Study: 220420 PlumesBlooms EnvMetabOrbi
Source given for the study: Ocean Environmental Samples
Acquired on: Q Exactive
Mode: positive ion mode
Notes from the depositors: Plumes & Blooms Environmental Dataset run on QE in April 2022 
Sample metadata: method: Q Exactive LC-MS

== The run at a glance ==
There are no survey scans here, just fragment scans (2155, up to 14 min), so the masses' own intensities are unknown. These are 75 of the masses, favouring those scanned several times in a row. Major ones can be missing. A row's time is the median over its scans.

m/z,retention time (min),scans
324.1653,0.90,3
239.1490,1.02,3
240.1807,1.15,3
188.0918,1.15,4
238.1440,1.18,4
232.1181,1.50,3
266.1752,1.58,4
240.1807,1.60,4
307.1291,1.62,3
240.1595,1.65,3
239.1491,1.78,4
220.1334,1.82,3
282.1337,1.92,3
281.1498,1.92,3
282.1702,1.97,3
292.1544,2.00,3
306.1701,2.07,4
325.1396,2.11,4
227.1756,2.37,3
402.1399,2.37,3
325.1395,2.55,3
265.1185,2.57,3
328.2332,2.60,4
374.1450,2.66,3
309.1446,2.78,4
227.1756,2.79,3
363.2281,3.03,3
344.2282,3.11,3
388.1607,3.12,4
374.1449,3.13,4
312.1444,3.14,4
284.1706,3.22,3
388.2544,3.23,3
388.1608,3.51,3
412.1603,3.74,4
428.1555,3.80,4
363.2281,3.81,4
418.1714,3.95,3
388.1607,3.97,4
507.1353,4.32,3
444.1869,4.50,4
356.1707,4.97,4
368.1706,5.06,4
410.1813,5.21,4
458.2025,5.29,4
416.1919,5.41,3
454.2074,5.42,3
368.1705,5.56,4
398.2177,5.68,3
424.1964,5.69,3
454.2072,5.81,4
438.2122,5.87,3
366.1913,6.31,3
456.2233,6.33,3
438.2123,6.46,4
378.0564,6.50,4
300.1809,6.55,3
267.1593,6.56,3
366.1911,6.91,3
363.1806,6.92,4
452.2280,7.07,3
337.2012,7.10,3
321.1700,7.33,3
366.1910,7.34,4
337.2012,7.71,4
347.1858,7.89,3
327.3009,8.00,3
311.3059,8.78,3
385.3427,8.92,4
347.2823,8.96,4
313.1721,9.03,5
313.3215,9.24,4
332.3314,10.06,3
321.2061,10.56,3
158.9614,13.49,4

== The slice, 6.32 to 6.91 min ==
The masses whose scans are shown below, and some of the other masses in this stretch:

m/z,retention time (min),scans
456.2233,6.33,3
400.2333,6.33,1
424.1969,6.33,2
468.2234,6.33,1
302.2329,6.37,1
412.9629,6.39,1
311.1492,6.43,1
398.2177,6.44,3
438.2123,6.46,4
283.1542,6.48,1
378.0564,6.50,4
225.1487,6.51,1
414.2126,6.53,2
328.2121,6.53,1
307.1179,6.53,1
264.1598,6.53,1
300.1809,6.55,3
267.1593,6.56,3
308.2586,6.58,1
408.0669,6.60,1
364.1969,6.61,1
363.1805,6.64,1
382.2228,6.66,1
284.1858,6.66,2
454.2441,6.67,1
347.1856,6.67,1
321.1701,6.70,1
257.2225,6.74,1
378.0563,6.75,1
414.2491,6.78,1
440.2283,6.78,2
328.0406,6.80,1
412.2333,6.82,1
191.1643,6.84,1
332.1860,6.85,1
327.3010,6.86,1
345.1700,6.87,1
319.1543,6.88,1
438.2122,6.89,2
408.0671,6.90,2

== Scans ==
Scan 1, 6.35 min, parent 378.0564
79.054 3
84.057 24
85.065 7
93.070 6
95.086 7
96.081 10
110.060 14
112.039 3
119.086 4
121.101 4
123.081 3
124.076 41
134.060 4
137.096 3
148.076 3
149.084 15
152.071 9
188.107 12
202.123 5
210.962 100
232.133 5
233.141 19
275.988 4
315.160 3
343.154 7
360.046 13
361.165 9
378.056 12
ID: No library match. Formula candidates: C18H17ClNO4S+, score 0.43. Losses from the precursor: H2O to 360.046. By mass alone: 152.071 C8H10NO2+, 124.076 C7H10NO+, 110.060 C6H8NO+, 96.081 C6H10N+, 95.086 C7H11+, 93.070 C7H9+, 85.065 C5H9O+.

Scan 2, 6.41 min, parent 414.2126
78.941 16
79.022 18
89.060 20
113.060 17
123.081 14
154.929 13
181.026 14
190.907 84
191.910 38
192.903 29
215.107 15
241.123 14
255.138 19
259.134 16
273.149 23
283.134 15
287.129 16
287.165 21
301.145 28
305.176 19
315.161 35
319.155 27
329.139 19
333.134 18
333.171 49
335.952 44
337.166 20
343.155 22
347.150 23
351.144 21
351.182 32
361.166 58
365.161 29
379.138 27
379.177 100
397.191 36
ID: C20H32NO8+; most likely C20H28O8 as [M+NH4]+. No structure assigned.

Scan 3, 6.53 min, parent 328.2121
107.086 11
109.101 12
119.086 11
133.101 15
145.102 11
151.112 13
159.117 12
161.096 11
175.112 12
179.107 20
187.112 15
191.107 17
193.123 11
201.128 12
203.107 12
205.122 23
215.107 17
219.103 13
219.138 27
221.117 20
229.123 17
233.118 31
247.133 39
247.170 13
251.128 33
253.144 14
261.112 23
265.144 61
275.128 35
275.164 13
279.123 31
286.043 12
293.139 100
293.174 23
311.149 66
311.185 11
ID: C17H30NO5+; most likely C17H26O5 as [M+NH4]+. No structure assigned.
Assigned peaks: 107.086: C8H11+; 109.101: C8H13+; 119.086: C9H11+; 133.101: C10H13+; 145.102: C11H13+; 151.112: C10H15O+; 159.117: C12H15+; 161.096: C11H13O+; 175.112: C12H15O+; 179.107: C11H15O2+; 193.123: C12H17O2+; 201.128: C14H17O+; 215.107: C14H15O2+; 219.138: C14H19O2+; 229.123: C15H17O2+; 233.118: C14H17O3+; 247.133: C15H19O3+; 247.170: C16H23O2+; 251.128: C14H19O4+; 253.144: C14H21O4+; 265.144: C15H21O4+; 275.164: C17H23O3+; 293.174: C17H25O4+; 311.185: C17H27O5+

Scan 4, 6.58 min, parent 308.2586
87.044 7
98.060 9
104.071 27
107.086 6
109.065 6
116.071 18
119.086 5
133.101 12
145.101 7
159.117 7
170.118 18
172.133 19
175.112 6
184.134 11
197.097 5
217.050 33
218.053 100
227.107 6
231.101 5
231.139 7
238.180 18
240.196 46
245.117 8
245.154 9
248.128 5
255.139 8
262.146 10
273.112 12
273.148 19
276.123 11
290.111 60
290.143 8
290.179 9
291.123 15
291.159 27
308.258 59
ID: Ion formula probably C19H34NO2+. A better scan would help confirm this.

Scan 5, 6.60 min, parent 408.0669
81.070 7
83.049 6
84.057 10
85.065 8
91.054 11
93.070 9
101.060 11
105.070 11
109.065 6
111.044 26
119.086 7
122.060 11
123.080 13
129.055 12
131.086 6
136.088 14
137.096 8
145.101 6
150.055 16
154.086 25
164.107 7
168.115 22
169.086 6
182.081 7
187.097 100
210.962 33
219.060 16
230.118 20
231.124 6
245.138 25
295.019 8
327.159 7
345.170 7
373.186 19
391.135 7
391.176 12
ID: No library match. Formula candidates: C19H19ClNO5S+, score 0.22. By mass alone: 169.086 C9H13O3+, 164.107 C10H14NO+, 154.086 C8H12NO2+, 145.101 C11H13+, 137.096 C9H13O+, 131.086 C10H11+, 129.055 C6H9O3+, 123.080 C8H11O+, 122.060 C7H8NO+, 119.086 C9H11+, 111.044 C6H7O2+, 109.065 C7H9O+, 105.070 C8H9+, 101.060 C5H9O2+, 93.070 C7H9+, 91.054 C7H7+, 85.065 C5H9O+, 83.049 C5H7O+, 81.070 C6H9+.

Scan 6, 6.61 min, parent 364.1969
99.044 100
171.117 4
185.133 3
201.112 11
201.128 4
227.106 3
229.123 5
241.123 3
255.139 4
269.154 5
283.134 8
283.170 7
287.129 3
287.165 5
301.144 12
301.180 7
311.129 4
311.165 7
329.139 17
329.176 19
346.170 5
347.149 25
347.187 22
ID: Ion formula probably C16H30NO8+.
Assigned peaks: 99.044: C5H7O2+; 201.112: C10H17O4+; 201.128: C14H17O+; 229.123: C15H17O2+

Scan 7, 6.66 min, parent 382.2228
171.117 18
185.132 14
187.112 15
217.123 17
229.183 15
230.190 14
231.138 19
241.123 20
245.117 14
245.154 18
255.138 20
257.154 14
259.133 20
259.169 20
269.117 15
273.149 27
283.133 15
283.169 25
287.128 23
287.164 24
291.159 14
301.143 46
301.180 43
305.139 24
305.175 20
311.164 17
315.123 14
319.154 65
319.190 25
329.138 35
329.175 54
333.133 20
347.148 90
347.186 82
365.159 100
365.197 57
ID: C20H32NO6+; most likely C20H28O6 as [M+NH4]+. No structure assigned.
Assigned peaks: 171.117: C13H15+; 185.132: C14H17+; 187.112: C13H15O+; 217.123: C14H17O2+; 229.183: C16H23N+•; 230.190: C16H24N+; 231.138: C15H19O2+; 245.154: C16H21O2+; 255.138: C17H19O2+; 257.154: C17H21O2+; 259.169: C17H23O2+; 269.117: C17H17O3+; 273.149: C17H21O3+; 283.133: C18H19O3+; 283.169: C19H23O2+; 287.128: C17H19O4+; 287.164: C18H23O3+; 291.159: C17H23O4+; 301.143: C18H21O4+; 301.180: C19H25O3+; 305.139: C17H21O5+; 305.175: C18H25O4+; 311.164: C20H23O3+; 319.154: C18H23O5+; 319.190: C19H27O4+; 329.175: C20H25O4+; 347.186: C20H27O5+; 365.197: C20H29O6+

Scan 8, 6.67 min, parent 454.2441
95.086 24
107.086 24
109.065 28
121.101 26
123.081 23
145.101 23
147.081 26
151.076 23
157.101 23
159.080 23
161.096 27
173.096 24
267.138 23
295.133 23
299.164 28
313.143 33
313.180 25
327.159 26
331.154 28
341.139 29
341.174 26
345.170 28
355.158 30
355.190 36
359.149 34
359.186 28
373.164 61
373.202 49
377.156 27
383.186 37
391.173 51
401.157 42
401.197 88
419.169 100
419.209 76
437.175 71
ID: C23H36NO8+; most likely C23H32O8 as [M+NH4]+. No structure assigned.
Assigned peaks: 95.086: C7H11+; 107.086: C8H11+; 109.065: C7H9O+; 121.101: C9H13+; 123.081: C8H11O+; 145.101: C11H13+; 147.081: C10H11O+; 151.076: C9H11O2+; 157.101: C12H13+; 159.080: C11H11O+; 161.096: C11H13O+; 173.096: C12H13O+; 313.180: C20H25O3+; 327.159: C20H23O4+; 341.139: C20H21O5+; 345.170: C20H25O5+; 355.190: C22H27O4+; 359.149: C20H23O6+; 359.186: C21H27O5+; 373.164: C21H25O6+; 373.202: C22H29O5+; 383.186: C23H27O5+; 401.197: C23H29O6+

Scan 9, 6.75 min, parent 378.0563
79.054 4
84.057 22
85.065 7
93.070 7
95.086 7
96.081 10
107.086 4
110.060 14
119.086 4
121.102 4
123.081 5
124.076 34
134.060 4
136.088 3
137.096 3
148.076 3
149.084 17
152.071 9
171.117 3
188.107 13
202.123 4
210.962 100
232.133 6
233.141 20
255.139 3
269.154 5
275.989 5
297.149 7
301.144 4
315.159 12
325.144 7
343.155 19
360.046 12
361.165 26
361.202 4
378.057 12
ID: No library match. Formula candidates: C18H17ClNO4S+, score 0.33. Losses from the precursor: H2O to 360.046. By mass alone: 152.071 C8H10NO2+, 124.076 C7H10NO+, 110.060 C6H8NO+, 96.081 C6H10N+, 95.086 C7H11+, 93.070 C7H9+, 85.065 C5H9O+.

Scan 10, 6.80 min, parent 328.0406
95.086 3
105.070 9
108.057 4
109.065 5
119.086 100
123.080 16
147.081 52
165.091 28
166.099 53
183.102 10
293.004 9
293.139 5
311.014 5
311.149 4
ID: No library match. Formula candidates: C14H15ClNO4S+, score 0.36. By mass alone: 123.080 C8H11O+, 119.086 C9H11+, 105.070 C8H9+.

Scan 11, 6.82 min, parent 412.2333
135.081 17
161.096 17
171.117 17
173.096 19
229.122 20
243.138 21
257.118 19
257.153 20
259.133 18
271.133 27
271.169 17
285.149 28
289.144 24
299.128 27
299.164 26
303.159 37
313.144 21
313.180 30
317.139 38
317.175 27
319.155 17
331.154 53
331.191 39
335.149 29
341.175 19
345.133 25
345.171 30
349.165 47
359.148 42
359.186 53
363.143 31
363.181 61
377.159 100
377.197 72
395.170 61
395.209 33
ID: C21H34NO7+; most likely C21H30O7 as [M+NH4]+. No structure assigned.
Assigned peaks: 135.081: C9H11O+; 161.096: C11H13O+; 171.117: C13H15+; 173.096: C12H13O+; 271.169: C18H23O2+; 285.149: C18H21O3+; 299.128: C18H19O4+; 299.164: C19H23O3+; 303.159: C18H23O4+; 313.144: C19H21O4+; 313.180: C20H25O3+; 317.139: C18H21O5+; 317.175: C19H25O4+; 319.155: C18H23O5+; 331.154: C19H23O5+; 331.191: C20H27O4+; 335.149: C18H23O6+; 341.175: C21H25O4+; 345.171: C20H25O5+; 349.165: C19H25O6+; 359.186: C21H27O5+; 363.181: C20H27O6+

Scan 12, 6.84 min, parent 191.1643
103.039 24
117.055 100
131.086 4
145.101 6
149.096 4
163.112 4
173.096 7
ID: Ion formula probably C10H23O3+. A better scan would help confirm this. Much of the strong signal is not assigned to this ion.

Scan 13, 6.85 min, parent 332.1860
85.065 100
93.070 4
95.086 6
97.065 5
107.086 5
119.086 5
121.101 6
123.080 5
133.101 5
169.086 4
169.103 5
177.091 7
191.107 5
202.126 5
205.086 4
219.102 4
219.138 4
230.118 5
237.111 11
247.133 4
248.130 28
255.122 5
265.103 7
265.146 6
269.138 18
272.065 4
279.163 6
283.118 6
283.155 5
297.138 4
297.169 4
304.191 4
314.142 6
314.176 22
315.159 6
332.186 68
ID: Ion formula C19H26NO4+; adduct and structure open.
Assigned peaks: 85.065: C5H9O+; 93.070: C7H9+; 95.086: C7H11+; 97.065: C6H9O+; 107.086: C8H11+; 119.086: C9H11+; 121.101: C9H13+; 123.080: C8H11O+; 133.101: C10H13+; 169.086: C9H13O3+; 177.091: C11H13O2+; 191.107: C12H15O2+; 205.086: C12H13O3+; 219.102: C13H15O3+; 219.138: C14H19O2+; 230.118: C14H16NO2+; 237.111: C13H17O4+; 247.133: C15H19O3+; 314.176: C19H24NO3+; 315.159: C19H23O4+; 332.186: precursor

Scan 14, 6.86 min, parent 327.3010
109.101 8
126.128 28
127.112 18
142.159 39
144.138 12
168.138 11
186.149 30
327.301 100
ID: C19H39N2O2+; most likely C19H38N2O2 as [M+H]+. No structure assigned. Likely class: Carboxylic acids and derivatives.
Assigned peaks: 109.101: C8H13+; 126.128: C8H16N+; 127.112: C8H15O+; 142.159: C9H20N+; 144.138: C8H18NO+; 168.138: C10H18NO+; 186.149: C10H20NO2+; 327.301: precursor

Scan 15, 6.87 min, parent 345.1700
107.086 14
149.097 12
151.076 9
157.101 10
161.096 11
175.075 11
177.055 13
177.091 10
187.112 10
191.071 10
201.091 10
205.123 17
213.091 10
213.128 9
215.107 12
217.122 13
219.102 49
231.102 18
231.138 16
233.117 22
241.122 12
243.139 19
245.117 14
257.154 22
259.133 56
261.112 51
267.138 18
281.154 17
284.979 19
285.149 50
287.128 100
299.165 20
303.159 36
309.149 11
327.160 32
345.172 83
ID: Ion formula C20H25O5+; adduct and structure open.
Assigned peaks: 107.086: C8H11+; 149.097: C10H13O+; 151.076: C9H11O2+; 157.101: C12H13+; 161.096: C11H13O+; 175.075: C11H11O2+; 177.055: C10H9O3+; 177.091: C11H13O2+; 187.112: C13H15O+; 191.071: C11H11O3+; 201.091: C13H13O2+; 205.123: C13H17O2+; 213.091: C14H13O2+; 213.128: C15H17O+; 215.107: C14H15O2+; 217.122: C14H17O2+; 219.102: C13H15O3+; 231.102: C14H15O3+; 231.138: C15H19O2+; 233.117: C14H17O3+; 241.122: C16H17O2+; 243.139: C16H19O2+; 245.117: C15H17O3+; 257.154: C17H21O2+; 259.133: C16H19O3+; 261.112: C15H17O4+; 267.138: C18H19O2+; 281.154: C19H21O2+; 285.149: C18H21O3+; 287.128: C17H19O4+; 299.165: C19H23O3+; 303.159: C18H23O4+; 309.149: C20H21O3+; 327.160: C20H23O4+; 345.172: precursor

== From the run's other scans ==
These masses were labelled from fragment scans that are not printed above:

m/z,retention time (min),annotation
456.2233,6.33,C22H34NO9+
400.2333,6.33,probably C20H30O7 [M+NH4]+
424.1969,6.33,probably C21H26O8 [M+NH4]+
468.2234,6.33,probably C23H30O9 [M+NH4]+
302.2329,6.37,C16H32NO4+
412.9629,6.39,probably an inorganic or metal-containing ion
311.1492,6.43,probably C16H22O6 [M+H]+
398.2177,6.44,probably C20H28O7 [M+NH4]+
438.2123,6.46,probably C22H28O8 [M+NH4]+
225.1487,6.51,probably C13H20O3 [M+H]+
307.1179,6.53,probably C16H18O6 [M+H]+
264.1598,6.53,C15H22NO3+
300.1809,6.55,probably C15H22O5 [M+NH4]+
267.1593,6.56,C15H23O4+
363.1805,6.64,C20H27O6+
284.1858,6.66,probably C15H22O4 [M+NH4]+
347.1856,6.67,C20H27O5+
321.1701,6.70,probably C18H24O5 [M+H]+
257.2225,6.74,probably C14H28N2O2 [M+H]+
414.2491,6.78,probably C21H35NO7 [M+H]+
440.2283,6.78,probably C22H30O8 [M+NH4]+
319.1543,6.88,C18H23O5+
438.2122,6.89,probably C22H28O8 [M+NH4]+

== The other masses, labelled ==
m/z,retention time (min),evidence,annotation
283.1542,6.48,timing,probably [M+H]+ of the molecule that gives 300.1809 (C15H22O5)
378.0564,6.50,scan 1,unlabelled
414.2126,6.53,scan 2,probably C20H28O8 [M+NH4]+
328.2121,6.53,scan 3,probably C17H26O5 [M+NH4]+
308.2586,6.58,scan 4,tentatively C19H34NO2+
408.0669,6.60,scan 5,unlabelled
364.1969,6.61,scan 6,tentatively C16H30NO8+
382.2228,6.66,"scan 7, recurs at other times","probably C20H28O6 [M+NH4]+ (perhaps background, or a peak's tail)"
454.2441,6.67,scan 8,probably C23H32O8 [M+NH4]+
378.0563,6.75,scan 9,unlabelled
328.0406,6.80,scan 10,unlabelled
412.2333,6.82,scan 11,probably C21H30O7 [M+NH4]+
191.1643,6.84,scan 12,tentatively C10H23O3+ (the spectrum may be mixed)
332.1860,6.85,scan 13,C19H26NO4+
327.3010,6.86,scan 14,probably C19H38N2O2 [M+H]+
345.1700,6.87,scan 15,C20H25O5+
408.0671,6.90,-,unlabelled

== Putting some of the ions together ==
- At 6.55 min, 2 masses probably come from one molecule, C15H22O5: 300.1809 [M+NH4]+ and 283.1542 [M+H]+.